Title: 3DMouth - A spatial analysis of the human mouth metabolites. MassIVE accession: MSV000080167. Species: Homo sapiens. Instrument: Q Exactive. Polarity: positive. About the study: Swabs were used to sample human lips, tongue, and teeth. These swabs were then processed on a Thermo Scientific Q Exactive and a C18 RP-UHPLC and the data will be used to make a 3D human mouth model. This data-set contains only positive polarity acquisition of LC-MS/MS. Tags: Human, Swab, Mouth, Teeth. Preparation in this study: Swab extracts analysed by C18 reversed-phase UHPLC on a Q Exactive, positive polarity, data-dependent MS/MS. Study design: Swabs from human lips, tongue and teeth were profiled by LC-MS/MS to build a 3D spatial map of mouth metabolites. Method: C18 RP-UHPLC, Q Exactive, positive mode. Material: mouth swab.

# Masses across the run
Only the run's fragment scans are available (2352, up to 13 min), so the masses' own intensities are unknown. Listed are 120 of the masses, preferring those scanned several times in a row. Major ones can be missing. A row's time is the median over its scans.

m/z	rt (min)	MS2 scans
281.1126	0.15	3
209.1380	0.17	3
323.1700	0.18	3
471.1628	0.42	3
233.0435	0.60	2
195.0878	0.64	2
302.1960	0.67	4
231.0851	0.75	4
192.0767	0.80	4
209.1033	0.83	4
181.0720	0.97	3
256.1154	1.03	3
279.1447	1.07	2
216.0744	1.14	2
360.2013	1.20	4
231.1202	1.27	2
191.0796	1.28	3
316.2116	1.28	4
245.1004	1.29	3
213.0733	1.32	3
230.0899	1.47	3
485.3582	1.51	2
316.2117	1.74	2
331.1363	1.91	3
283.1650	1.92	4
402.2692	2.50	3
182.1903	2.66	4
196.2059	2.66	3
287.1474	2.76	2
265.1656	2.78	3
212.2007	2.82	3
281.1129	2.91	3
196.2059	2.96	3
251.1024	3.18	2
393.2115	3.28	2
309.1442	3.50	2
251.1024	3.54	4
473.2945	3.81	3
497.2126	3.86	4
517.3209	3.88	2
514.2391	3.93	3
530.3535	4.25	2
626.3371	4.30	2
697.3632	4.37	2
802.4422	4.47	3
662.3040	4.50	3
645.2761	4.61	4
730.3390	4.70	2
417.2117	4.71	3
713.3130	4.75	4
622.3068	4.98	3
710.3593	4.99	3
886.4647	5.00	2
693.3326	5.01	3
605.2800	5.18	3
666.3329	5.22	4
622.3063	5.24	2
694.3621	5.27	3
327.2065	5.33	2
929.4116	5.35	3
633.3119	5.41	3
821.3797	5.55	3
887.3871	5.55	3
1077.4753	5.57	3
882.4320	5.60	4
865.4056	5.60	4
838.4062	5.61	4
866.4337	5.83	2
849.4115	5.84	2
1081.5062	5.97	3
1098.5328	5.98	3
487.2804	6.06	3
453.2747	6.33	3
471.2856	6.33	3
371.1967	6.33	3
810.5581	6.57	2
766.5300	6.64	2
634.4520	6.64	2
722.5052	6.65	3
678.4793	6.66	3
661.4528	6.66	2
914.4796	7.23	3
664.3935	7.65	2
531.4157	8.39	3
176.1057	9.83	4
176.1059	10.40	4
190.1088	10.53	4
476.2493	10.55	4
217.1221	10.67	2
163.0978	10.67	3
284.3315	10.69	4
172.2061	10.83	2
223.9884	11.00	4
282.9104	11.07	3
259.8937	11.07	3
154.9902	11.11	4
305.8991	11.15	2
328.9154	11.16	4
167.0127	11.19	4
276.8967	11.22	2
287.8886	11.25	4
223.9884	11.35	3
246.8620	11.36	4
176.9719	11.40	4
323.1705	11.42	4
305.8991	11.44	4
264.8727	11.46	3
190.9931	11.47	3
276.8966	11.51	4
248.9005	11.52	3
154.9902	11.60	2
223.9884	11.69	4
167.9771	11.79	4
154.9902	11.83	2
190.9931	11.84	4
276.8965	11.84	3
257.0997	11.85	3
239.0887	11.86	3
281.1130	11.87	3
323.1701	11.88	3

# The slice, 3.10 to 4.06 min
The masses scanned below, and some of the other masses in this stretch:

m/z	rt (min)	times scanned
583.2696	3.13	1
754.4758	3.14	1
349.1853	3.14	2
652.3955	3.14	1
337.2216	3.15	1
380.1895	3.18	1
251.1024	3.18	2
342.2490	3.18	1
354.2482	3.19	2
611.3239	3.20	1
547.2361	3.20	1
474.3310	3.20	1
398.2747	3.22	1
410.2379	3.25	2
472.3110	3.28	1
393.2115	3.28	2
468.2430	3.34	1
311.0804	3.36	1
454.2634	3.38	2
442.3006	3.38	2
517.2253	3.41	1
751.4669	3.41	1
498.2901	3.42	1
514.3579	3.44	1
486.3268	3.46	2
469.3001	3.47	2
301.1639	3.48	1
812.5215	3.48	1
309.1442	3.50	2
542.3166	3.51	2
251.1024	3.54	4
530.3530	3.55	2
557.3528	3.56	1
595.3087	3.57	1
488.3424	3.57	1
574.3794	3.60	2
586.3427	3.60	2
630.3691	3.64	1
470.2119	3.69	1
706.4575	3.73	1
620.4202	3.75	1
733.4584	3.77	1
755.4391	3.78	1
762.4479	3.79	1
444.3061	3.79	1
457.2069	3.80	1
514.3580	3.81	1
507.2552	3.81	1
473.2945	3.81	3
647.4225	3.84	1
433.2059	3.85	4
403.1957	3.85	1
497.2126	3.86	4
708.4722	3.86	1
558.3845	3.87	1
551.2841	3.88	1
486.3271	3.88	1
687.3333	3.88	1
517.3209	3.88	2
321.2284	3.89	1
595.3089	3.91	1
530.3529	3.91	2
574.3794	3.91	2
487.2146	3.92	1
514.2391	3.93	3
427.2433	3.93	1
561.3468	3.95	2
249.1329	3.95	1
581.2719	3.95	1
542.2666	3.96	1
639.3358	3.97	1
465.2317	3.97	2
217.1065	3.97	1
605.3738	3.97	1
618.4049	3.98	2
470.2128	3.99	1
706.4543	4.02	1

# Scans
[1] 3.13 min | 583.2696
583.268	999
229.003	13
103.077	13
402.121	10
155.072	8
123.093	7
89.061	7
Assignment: Ion formula probably C24H48KO13+. This ion alone may not settle the call.

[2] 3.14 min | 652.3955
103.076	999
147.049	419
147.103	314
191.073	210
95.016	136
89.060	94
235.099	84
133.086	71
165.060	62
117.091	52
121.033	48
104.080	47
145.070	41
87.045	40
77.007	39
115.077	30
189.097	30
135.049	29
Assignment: Ion formula probably C28H62NO13S+. (p = 0.53).
Annotated peaks: m/z 191.073 C8H15O3S+ | m/z 165.060 C6H13O3S+ | m/z 147.103 C7H15O3+ | m/z 147.049 C6H11O2S+ | m/z 145.070 C7H13OS+ | m/z 121.033 C4H9O2S+ | m/z 117.091 C6H13O2+ | m/z 103.076 C5H11O2+ | m/z 95.016 C2H7O2S+ | m/z 89.060 C4H9O2+ | m/z 87.045 C4H7O2+

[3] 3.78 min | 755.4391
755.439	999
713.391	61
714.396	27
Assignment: Likely formula C34H68O16 ([M+Na]+, ion C34H68NaO16+). (p = 0.91). Class: Organooxygen compounds. This ion alone may not settle the call.
Annotated peaks: m/z 755.439 precursor | m/z 713.391 C31H62NaO16+ (loss of C3H6)

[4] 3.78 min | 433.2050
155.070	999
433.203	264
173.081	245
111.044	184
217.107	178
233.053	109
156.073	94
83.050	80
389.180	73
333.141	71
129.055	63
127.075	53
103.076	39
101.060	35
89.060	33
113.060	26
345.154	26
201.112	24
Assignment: [M+H]+ of C20H32O10; best candidate, uncertain: 1,4,7,14,17,20-hexaoxacyclohexacosane-8,13,21,26-tetrone, O=C1CCCCC(=O)OCCOCCOC(=O)CCCCC(=O)OCCOCCO1. (p = 0.66).
Annotated peaks: m/z 433.203 precursor | m/z 389.180 C18H29O9+ (loss of C2H4O) | m/z 217.107 C10H17O5+ | m/z 173.081 C8H13O4+ | m/z 129.055 C6H9O3+ | m/z 127.075 C7H11O2+ | m/z 111.044 C6H7O2+ | m/z 83.050 C5H7O+
Structure candidates for C20H32O10 [M+H]+, most likely first: 1,4,7,14,17,20-hexaoxacyclohexacosane-8,13,21,26-tetrone, O=C1CCCCC(=O)OCCOCCOC(=O)CCCCC(=O)OCCOCCO1, p=66% | something else, p=34%

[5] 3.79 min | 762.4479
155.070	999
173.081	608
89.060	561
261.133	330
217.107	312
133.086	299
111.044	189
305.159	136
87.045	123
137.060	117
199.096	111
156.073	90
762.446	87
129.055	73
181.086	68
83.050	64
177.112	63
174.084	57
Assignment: By mass alone: 89.060 C4H9O2+, 87.045 C4H7O2+. Often a marker: 89.060 (polyethylene glycol unit); isomers are possible.

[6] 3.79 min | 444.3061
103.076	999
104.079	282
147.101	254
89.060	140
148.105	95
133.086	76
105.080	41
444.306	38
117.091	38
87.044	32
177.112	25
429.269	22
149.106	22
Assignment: Ion formula probably C20H44NO9+. What was isolated is the M+2 isotope of that ion. (p = 0.62)

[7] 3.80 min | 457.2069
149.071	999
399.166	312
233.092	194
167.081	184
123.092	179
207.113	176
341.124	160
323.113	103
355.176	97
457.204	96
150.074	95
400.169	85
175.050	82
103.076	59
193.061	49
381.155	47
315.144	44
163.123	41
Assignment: Ion formula C20H34NaO10+; adduct and structure open. This ion alone may not settle the call. Some main peaks are unassigned, so the spectrum may be mixed.

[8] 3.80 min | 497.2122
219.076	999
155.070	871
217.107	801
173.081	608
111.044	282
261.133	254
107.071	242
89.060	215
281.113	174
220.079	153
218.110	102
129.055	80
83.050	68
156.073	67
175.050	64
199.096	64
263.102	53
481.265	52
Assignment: Probably not a sample metabolite as such: magnesium adduct ion, MgC17H37N4O9S+. (p = 0.82)

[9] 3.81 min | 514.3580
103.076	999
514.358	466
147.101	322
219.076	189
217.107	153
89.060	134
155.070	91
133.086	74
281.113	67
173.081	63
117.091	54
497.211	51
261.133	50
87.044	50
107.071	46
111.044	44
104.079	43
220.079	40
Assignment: Ion formula probably C24H52NO10+. This ion alone may not settle the call. (p = 0.50).
Annotated peaks: m/z 514.358 precursor | m/z 261.133 C12H21O6+ | m/z 217.107 C10H17O5+ | m/z 173.081 C8H13O4+ | m/z 147.101 C7H15O3+ | m/z 117.091 C6H13O2+ | m/z 111.044 C6H7O2+ | m/z 107.071 C4H11O3+ | m/z 103.076 C5H11O2+ | m/z 89.060 C4H9O2+ | m/z 87.044 C4H7O2+

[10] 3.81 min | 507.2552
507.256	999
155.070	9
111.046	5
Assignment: Likely formula C22H44O10 ([M+K]+, ion C22H44KO10+). This ion alone may not settle the call. (p = 0.72).
Annotated peaks: m/z 507.256 precursor | m/z 111.046 C6H7O2+

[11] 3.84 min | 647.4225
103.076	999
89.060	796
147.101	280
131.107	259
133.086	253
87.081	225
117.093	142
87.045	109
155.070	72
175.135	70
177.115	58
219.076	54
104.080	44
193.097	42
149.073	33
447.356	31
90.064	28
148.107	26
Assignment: Ion formula probably C30H63O14+. (p = 0.55).
Annotated peaks: m/z 147.101 C7H15O3+ | m/z 131.107 C7H15O2+ | m/z 117.093 C6H13O2+ | m/z 103.076 C5H11O2+ | m/z 89.060 C4H9O2+ | m/z 87.081 C5H11O+ | m/z 87.045 C4H7O2+
Structure candidates for C30H62O14 [M+H]+, most likely first: CCCOCCOCCOCCOCCOCCOCCOCCOCCOCCOCCOCCOCCOCCOC, p=8% | COCCOCCOCCOCCOCCOCCOCCOCCOCCOCCOCCOCCOCCOC(C)C (in silico), p=4% | something else, p=88%

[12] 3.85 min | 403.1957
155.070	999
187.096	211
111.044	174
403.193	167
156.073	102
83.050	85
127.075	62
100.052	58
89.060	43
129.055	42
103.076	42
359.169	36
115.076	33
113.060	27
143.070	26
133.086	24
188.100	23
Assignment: Ion formula probably C19H31O9+. This ion alone may not settle the call. (p = 0.81).
Annotated peaks: m/z 403.193 precursor | m/z 187.096 C9H15O4+ | m/z 129.055 C6H9O3+ | m/z 127.075 C7H11O2+ | m/z 111.044 C6H7O2+ | m/z 103.076 C5H11O2+ | m/z 89.060 C4H9O2+ | m/z 83.050 C5H7O+

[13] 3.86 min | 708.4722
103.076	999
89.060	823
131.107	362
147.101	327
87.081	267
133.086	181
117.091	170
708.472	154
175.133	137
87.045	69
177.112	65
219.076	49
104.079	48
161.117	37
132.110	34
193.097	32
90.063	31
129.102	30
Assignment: Likely formula C32H66O15 ([M+NH4]+, ion C32H70NO15+). (p = 0.73). Class: Organooxygen compounds.
Annotated peaks: m/z 708.472 precursor | m/z 177.112 C8H17O4+ | m/z 175.133 C9H19O3+ | m/z 147.101 C7H15O3+ | m/z 131.107 C7H15O2+ | m/z 117.091 C6H13O2+ | m/z 103.076 C5H11O2+ | m/z 89.060 C4H9O2+ | m/z 87.081 C5H11O+ | m/z 87.045 C4H7O2+

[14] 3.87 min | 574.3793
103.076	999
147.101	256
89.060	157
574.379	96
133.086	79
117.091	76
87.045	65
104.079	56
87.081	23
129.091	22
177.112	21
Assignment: [M+NH4]+ of C26H52O12; best candidate, uncertain: C=CCOCCOCCOCCOCCOCCOCCOCCOCCOCCOCCOCCOC. (p = 0.50). Class: Organooxygen compounds.
Annotated peaks: m/z 574.379 precursor | m/z 147.101 C7H15O3+ | m/z 117.091 C6H13O2+ | m/z 103.076 C5H11O2+ | m/z 89.060 C4H9O2+ | m/z 87.045 C4H7O2+
Structure candidates for C26H52O12 [M+NH4]+, most likely first: C=CCOCCOCCOCCOCCOCCOCCOCCOCCOCCOCCOCCOC, p=50% | COCCOCCOCCOCCOCCOCCOCCOCCOCCOCCOC1CCCCO1, p=6% | COCCOCCOCCOCCOCCOCCOCCOCCOCCOCCC(=O)OC(C)(C)C, p=5% | something else, p=39%

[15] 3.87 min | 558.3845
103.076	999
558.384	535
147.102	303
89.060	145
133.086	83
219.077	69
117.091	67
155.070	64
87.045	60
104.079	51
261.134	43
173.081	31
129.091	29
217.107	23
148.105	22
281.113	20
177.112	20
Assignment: Likely formula C26H52O11 ([M+NH4]+, ion C26H56NO11+). (p = 0.86).
Annotated peaks: m/z 558.384 precursor | m/z 261.134 C12H21O6+ | m/z 147.102 C7H15O3+ | m/z 117.091 C6H13O2+ | m/z 103.076 C5H11O2+ | m/z 89.060 C4H9O2+ | m/z 87.045 C4H7O2+
Structure candidates, most likely first: COCCOCCOCCOCCOCCOCCOCCOCCOCCCCC(=O)OC(C)(C)C as [M+NH4]+ (in silico), p=8% | CCCNCCOCCOCCOCCOCCOCCOCCOCCOCCOCCOCCOC as [M+H]+, p=7% | COCCOCCOCCOCCOCCOCCOCCOCCOC(C)C(=O)OC(C)CC(C)C as [M+NH4]+, p=3% | something else, p=82%

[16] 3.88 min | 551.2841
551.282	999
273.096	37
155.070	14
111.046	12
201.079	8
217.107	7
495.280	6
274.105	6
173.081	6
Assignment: Likely formula C24H48O11 ([M+K]+, ion C24H48KO11+). This ion alone may not settle the call. (p = 0.85).
Annotated peaks: m/z 551.282 precursor | m/z 273.096 C12H17O7+ | m/z 217.107 C10H17O5+ | m/z 173.081 C8H13O4+ | m/z 111.046 C6H7O2+

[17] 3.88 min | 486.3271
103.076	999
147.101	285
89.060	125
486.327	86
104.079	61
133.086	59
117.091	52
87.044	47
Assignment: Appears at about the same time as scan 10, and the two masses fit one molecule, C22H44O10, as [M+K]+ there and [M+NH4]+ here. [M+NH4]+ of C22H44O10; best candidate, uncertain: C=CCOCCOCCOCCOCCOCCOCCOCCOCCOCCOC. (p = 0.59). Class: Organooxygen compounds.
Annotated peaks: m/z 486.327 precursor | m/z 147.101 C7H15O3+ | m/z 117.091 C6H13O2+ | m/z 103.076 C5H11O2+ | m/z 89.060 C4H9O2+ | m/z 87.044 C4H7O2+
Structure candidates for C22H44O10 [M+NH4]+, most likely first: C=CCOCCOCCOCCOCCOCCOCCOCCOCCOCCOC, p=59% | something else, p=41%

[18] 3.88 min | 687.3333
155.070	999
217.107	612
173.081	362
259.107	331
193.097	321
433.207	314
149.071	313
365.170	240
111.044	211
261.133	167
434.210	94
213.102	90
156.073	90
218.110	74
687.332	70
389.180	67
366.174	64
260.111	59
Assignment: Ion formula probably C32H51N2O14+. (p = 0.85).
Annotated peaks: m/z 687.332 precursor | m/z 365.170 C18H25N2O6+ | m/z 261.133 C12H21O6+ | m/z 259.107 C14H15N2O3+ | m/z 217.107 C10H17O5+ | m/z 213.102 C13H13N2O+ | m/z 193.097 C10H13N2O2+ | m/z 173.081 C8H13O4+ | m/z 149.071 C8H9N2O+ | m/z 111.044 C6H7O2+

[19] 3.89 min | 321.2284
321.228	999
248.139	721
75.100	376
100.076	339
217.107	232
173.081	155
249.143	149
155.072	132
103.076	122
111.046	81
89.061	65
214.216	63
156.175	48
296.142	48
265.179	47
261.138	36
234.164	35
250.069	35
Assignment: [M+H]+ of C17H28N4O2; a weak lead is CCN(CC)C(=O)Nc1ccc(C)c(NC(=O)N(CC)CC)c1 or something close to it. (p = 0.51).
Annotated peaks: m/z 321.228 precursor | m/z 248.139 C13H18N3O2+ (loss of C4H11N) | m/z 173.081 C9H9N4+ | m/z 156.175 C10H22N+ (loss of C7H7N3O2) | m/z 111.046 C6H7O2+ | m/z 103.076 C5H11O2+ | m/z 100.076 C5H10NO+
Structure candidates for C17H28N4O2 [M+H]+, most likely first: CCN(CC)C(=O)Nc1ccc(C)c(NC(=O)N(CC)CC)c1, p=31% | CCN(CC)C(=O)Nc1cccc(NC(=O)N(CC)CC)c1C, p=4% | something else, p=65%

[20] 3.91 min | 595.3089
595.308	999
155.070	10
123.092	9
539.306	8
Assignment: Comes out with scan 14, and together they fit one molecule, C26H52O12, as [M+NH4]+ there and [M+K]+ here. So this ion is probably C26H52KO12+.

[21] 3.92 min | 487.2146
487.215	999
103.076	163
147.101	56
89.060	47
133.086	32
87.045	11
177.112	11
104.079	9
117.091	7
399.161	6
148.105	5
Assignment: Likely formula C21H36O11 ([M+Na]+, ion C21H36NaO11+). This ion alone may not settle the call. (p = 0.89).
Annotated peaks: m/z 487.215 precursor | m/z 177.112 C8H17O4+ | m/z 147.101 C7H15O3+ | m/z 117.091 C6H13O2+ | m/z 103.076 C5H11O2+ | m/z 89.060 C4H9O2+ | m/z 87.045 C4H7O2+

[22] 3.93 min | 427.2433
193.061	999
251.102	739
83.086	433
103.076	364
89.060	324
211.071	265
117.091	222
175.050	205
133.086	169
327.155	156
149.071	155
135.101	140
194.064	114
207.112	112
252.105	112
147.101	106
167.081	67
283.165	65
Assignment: Ion formula probably C21H35N2O7+. (p = 0.81).
Annotated peaks: m/z 327.155 C15H23N2O6+ (loss of C6H12O) | m/z 283.165 C14H23N2O4+ (loss of C7H12O3) | m/z 251.102 C12H15N2O4+ (loss of C9H20O3) | m/z 211.071 C9H11N2O4+ | m/z 207.112 C11H15N2O2+ | m/z 193.061 C9H9N2O3+ | m/z 175.050 C9H7N2O2+ | m/z 167.081 C8H11N2O2+ | m/z 149.071 C8H9N2O+ | m/z 147.101 C7H15O3+ | m/z 135.101 C6H15O3+ | m/z 117.091 C6H13O2+ | m/z 103.076 C5H11O2+ | m/z 89.060 C4H9O2+ | m/z 83.086 C6H11+

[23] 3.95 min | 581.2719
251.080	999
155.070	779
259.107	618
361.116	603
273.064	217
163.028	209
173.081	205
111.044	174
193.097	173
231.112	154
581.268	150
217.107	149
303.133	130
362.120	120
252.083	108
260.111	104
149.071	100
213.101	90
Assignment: Unknown.

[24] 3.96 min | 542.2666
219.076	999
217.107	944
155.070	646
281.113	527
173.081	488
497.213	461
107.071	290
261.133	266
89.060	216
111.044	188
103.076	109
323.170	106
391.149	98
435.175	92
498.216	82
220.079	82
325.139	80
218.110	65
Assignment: Neutral losses: C2H7N to 497.213. By mass alone: 107.071 C4H11O3+, 89.060 C4H9O2+. Often a marker: 89.060 (polyethylene glycol unit); isomers are possible.

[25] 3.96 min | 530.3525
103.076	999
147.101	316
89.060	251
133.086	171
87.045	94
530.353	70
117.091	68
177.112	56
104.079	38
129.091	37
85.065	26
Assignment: Elutes with scan 16, and together they fit one molecule, C24H48O11, as [M+K]+ there and [M+NH4]+ here. [M+NH4]+ of C24H48O11; best candidate, uncertain: C=CCOCCOCCOCCOCCOCCOCCOCCOCCOCCOCCOC. (p = 0.55). Class: Organooxygen compounds.
Annotated peaks: m/z 530.353 precursor | m/z 177.112 C8H17O4+ | m/z 147.101 C7H15O3+ | m/z 117.091 C6H13O2+ | m/z 103.076 C5H11O2+ | m/z 89.060 C4H9O2+ | m/z 87.045 C4H7O2+
Structure candidates for C24H48O11 [M+NH4]+, most likely first: C=CCOCCOCCOCCOCCOCCOCCOCCOCCOCCOCCOC, p=55% | C=COCCCOCCOCCOCCOCCOCCOCCOCCOCCOCCOC, p=3% | something else, p=42%

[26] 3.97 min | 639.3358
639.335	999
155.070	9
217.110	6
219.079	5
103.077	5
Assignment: [M+K]+ of C28H56O13; best candidate, uncertain: C=CCOCCOCCOCCOCCOCCOCCOCCOCCOCCOCCOCCOCCOC. This ion alone may not settle the call. (p = 0.51).
Annotated peaks: m/z 639.335 precursor | m/z 103.077 C5H11O2+

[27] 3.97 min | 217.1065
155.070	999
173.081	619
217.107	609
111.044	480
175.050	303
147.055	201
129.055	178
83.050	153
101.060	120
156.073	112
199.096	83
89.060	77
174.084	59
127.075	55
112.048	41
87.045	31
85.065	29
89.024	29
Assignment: Ion formula probably C9H14N4NaO+. (p = 0.82). Class: Carboxylic acids and derivatives. May be an in-source fragment.
Annotated peaks: m/z 217.107 precursor | m/z 199.096 C9H12N4Na+ (loss of H2O) | m/z 147.055 C8H7N2O+ | m/z 83.050 C5H7O+ (loss of C4H7N4Na)

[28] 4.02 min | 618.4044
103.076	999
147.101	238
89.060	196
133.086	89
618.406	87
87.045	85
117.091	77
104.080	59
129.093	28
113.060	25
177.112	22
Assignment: Appears at about the same time as scan 26, and the two masses fit one molecule, C28H56O13, as [M+K]+ there and [M+NH4]+ here. [M+NH4]+ of C28H56O13; best candidate, uncertain: C=CCOCCOCCOCCOCCOCCOCCOCCOCCOCCOCCOCCOCCOC. (p = 0.57). Class: Organooxygen compounds.
Annotated peaks: m/z 618.406 precursor | m/z 147.101 C7H15O3+ | m/z 117.091 C6H13O2+ | m/z 103.076 C5H11O2+ | m/z 89.060 C4H9O2+ | m/z 87.045 C4H7O2+
Structure candidates for C28H56O13 [M+NH4]+, most likely first: C=CCOCCOCCOCCOCCOCCOCCOCCOCCOCCOCCOCCOCCOC, p=57% | COCCOCCOCCOCCOCCOCCOCCOCCOCCOCCOCCOC1CCCCO1, p=5% | C=COCCCOCCOCCOCCOCCOCCOCCOCCOCCOCCOCCOCCOC, p=3% | something else, p=35%

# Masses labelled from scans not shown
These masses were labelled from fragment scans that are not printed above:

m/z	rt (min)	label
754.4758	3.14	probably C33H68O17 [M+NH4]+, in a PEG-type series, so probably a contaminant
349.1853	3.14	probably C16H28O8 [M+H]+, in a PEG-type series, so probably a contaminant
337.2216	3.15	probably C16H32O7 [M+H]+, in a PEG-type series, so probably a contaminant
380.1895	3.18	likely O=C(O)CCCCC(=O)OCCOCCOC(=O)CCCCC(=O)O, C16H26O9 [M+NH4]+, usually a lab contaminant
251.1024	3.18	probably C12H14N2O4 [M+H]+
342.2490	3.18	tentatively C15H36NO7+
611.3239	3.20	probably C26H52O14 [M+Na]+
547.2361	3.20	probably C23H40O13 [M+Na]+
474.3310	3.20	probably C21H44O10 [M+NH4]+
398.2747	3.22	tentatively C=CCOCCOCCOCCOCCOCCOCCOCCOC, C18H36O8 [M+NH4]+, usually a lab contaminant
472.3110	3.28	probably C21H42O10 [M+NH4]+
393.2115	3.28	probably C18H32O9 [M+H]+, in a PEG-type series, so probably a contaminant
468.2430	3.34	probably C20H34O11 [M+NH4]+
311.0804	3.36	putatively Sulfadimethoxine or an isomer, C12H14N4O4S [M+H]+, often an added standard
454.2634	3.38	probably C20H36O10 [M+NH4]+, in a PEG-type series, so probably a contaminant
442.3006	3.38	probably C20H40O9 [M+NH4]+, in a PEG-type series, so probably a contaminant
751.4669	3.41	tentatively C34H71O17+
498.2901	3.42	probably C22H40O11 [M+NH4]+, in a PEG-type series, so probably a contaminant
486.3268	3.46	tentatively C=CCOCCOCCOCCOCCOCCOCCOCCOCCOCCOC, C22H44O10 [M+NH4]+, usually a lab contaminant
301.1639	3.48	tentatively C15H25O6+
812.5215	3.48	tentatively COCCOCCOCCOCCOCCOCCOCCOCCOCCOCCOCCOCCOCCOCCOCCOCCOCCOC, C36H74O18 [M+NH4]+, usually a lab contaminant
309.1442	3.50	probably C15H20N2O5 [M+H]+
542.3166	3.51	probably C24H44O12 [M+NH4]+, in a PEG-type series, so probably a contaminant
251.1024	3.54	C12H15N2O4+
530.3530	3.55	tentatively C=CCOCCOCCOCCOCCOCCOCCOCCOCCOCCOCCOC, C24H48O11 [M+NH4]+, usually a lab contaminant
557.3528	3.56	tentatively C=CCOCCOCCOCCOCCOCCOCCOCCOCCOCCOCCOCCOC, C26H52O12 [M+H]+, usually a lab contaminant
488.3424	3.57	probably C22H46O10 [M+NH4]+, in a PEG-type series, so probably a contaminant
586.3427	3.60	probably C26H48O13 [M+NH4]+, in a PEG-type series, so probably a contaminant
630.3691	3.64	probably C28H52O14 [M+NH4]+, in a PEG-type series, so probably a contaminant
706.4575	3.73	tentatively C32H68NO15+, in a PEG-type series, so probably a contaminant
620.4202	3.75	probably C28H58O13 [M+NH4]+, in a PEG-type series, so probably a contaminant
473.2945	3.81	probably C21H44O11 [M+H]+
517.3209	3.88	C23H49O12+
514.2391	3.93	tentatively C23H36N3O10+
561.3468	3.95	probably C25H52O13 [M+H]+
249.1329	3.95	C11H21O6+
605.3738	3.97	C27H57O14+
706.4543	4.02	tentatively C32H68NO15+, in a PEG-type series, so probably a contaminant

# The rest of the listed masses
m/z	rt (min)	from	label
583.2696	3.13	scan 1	tentatively C24H48KO13+
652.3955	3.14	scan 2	tentatively C28H62NO13S+
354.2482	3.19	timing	probably [M+NH4]+ of the molecule that gives 337.2216 (C16H32O7), in a PEG-type series, so probably a contaminant
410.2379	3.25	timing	probably [M+NH4]+ of the molecule that gives 393.2115 (C18H32O9), in a PEG-type series, so probably a contaminant
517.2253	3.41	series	probably a PEG-type polymer or detergent, in a series 44.026 Da apart in neutral mass
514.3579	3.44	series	probably a PEG-type polymer or detergent, in a series 44.026 Da apart in neutral mass
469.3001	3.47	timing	probably [M+H]+ of the molecule that gives 486.3268 (tentatively C=CCOCCOCCOCCOCCOCCOCCOCCOCCOCCOC), usually a lab contaminant
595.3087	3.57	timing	probably [M+K]+ of the molecule that gives 557.3528 (tentatively C=CCOCCOCCOCCOCCOCCOCCOCCOCCOCCOCCOCCOC), usually a lab contaminant
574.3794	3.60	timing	probably [M+NH4]+ of the molecule that gives 557.3528 (tentatively C=CCOCCOCCOCCOCCOCCOCCOCCOCCOCCOCCOCCOC), usually a lab contaminant
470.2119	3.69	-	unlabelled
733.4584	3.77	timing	probably [M+H]+ of the molecule that gives 755.4391 (C34H68O16)
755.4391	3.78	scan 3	probably C34H68O16 [M+Na]+
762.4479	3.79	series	probably a PEG-type polymer or detergent, in a series 44.026 Da apart in neutral mass
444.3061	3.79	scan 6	perhaps an isotope peak of C20H44NO9+
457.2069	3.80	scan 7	probably C20H34NaO10+ (the spectrum may be mixed)
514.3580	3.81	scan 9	tentatively C24H52NO10+, in a PEG-type series, so probably a contaminant
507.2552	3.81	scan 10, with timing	probably [M+K]+ of the molecule that gives 486.3271 (tentatively C=CCOCCOCCOCCOCCOCCOCCOCCOCCOCCOC), usually a lab contaminant
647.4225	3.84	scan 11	tentatively C30H63O14+
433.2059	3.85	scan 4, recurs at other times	tentatively 1,4,7,14,17,20-hexaoxacyclohexacosane-8,13,21,26-tetrone, C20H32O10 [M+H]+, usually a lab contaminant (perhaps background, or a peak's tail)
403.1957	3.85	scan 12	tentatively C19H31O9+
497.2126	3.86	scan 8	probably a magnesium adduct ion
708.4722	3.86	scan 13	probably C32H66O15 [M+NH4]+, in a PEG-type series, so probably a contaminant
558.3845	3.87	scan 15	probably C26H52O11 [M+NH4]+, in a PEG-type series, so probably a contaminant
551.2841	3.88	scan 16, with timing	probably [M+K]+ of the molecule that gives 530.3529 (tentatively C=CCOCCOCCOCCOCCOCCOCCOCCOCCOCCOCCOC), usually a lab contaminant
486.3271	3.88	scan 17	tentatively C=CCOCCOCCOCCOCCOCCOCCOCCOCCOCCOC, C22H44O10 [M+NH4]+, usually a lab contaminant
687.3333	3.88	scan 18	tentatively C32H51N2O14+
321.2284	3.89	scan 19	tentatively CCN(CC)C(=O)Nc1ccc(C)c(NC(=O)N(CC)CC)c1 or an isomer, C17H28N4O2 [M+H]+
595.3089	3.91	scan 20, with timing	probably [M+K]+ of the molecule that gives 574.3794 (tentatively C=CCOCCOCCOCCOCCOCCOCCOCCOCCOCCOCCOCCOC), usually a lab contaminant
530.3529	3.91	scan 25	tentatively C=CCOCCOCCOCCOCCOCCOCCOCCOCCOCCOCCOC, C24H48O11 [M+NH4]+, usually a lab contaminant
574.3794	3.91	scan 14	tentatively C=CCOCCOCCOCCOCCOCCOCCOCCOCCOCCOCCOCCOC, C26H52O12 [M+NH4]+, usually a lab contaminant
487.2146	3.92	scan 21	probably C21H36O11 [M+Na]+
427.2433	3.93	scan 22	tentatively C21H35N2O7+
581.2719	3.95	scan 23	unlabelled
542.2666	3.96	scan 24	unlabelled
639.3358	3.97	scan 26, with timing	probably [M+K]+ of the molecule that gives 618.4049 (tentatively C=CCOCCOCCOCCOCCOCCOCCOCCOCCOCCOCCOCCOCCOC), usually a lab contaminant
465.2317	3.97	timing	probably [M+H]+ of the molecule that gives 487.2146 (C21H36O11)
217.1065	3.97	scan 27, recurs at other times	tentatively C9H14N4NaO+ (perhaps background, or a peak's tail)
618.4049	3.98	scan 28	tentatively C=CCOCCOCCOCCOCCOCCOCCOCCOCCOCCOCCOCCOCCOC, C28H56O13 [M+NH4]+, usually a lab contaminant
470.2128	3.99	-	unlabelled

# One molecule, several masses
- At 3.15 min, 2 masses probably come from one molecule, C16H32O7, in a PEG-type series, so probably a contaminant: 337.2216 [M+H]+ and 354.2482 [M+NH4]+.
- At 3.28 min, 2 masses probably come from one molecule, C18H32O9, in a PEG-type series, so probably a contaminant: 393.2115 [M+H]+ and 410.2379 [M+NH4]+.
- At 3.46 min, 2 masses probably come from one molecule, tentatively C=CCOCCOCCOCCOCCOCCOCCOCCOCCOCCOC (C22H44O10), usually a lab contaminant: 486.3268 [M+NH4]+ and 469.3001 [M+H]+.
- At 3.56 min, 3 masses probably come from one molecule, tentatively C=CCOCCOCCOCCOCCOCCOCCOCCOCCOCCOCCOCCOC (C26H52O12), usually a lab contaminant: 557.3528 [M+H]+, 574.3794 [M+NH4]+ and 595.3087 [M+K]+.
- At 3.78 min, 2 masses probably come from one molecule, C34H68O16: 755.4391 [M+Na]+ and 733.4584 [M+H]+.
- At 3.88 min, 2 masses probably come from one molecule, tentatively C=CCOCCOCCOCCOCCOCCOCCOCCOCCOCCOC (C22H44O10), usually a lab contaminant: 486.3271 [M+NH4]+ and 507.2552 [M+K]+.
- At 3.91 min, 2 masses probably come from one molecule, tentatively C=CCOCCOCCOCCOCCOCCOCCOCCOCCOCCOCCOC (C24H48O11), usually a lab contaminant: 530.3529 [M+NH4]+ and 551.2841 [M+K]+.
- At 3.91 min, 2 masses probably come from one molecule, tentatively C=CCOCCOCCOCCOCCOCCOCCOCCOCCOCCOCCOCCOC (C26H52O12), usually a lab contaminant: 574.3794 [M+NH4]+ and 595.3089 [M+K]+.
- At 3.92 min, 2 masses probably come from one molecule, C21H36O11: 487.2146 [M+Na]+ and 465.2317 [M+H]+.
- At 3.98 min, 2 masses probably come from one molecule, tentatively C=CCOCCOCCOCCOCCOCCOCCOCCOCCOCCOCCOCCOCCOC (C28H56O13), usually a lab contaminant: 618.4049 [M+NH4]+ and 639.3358 [M+K]+.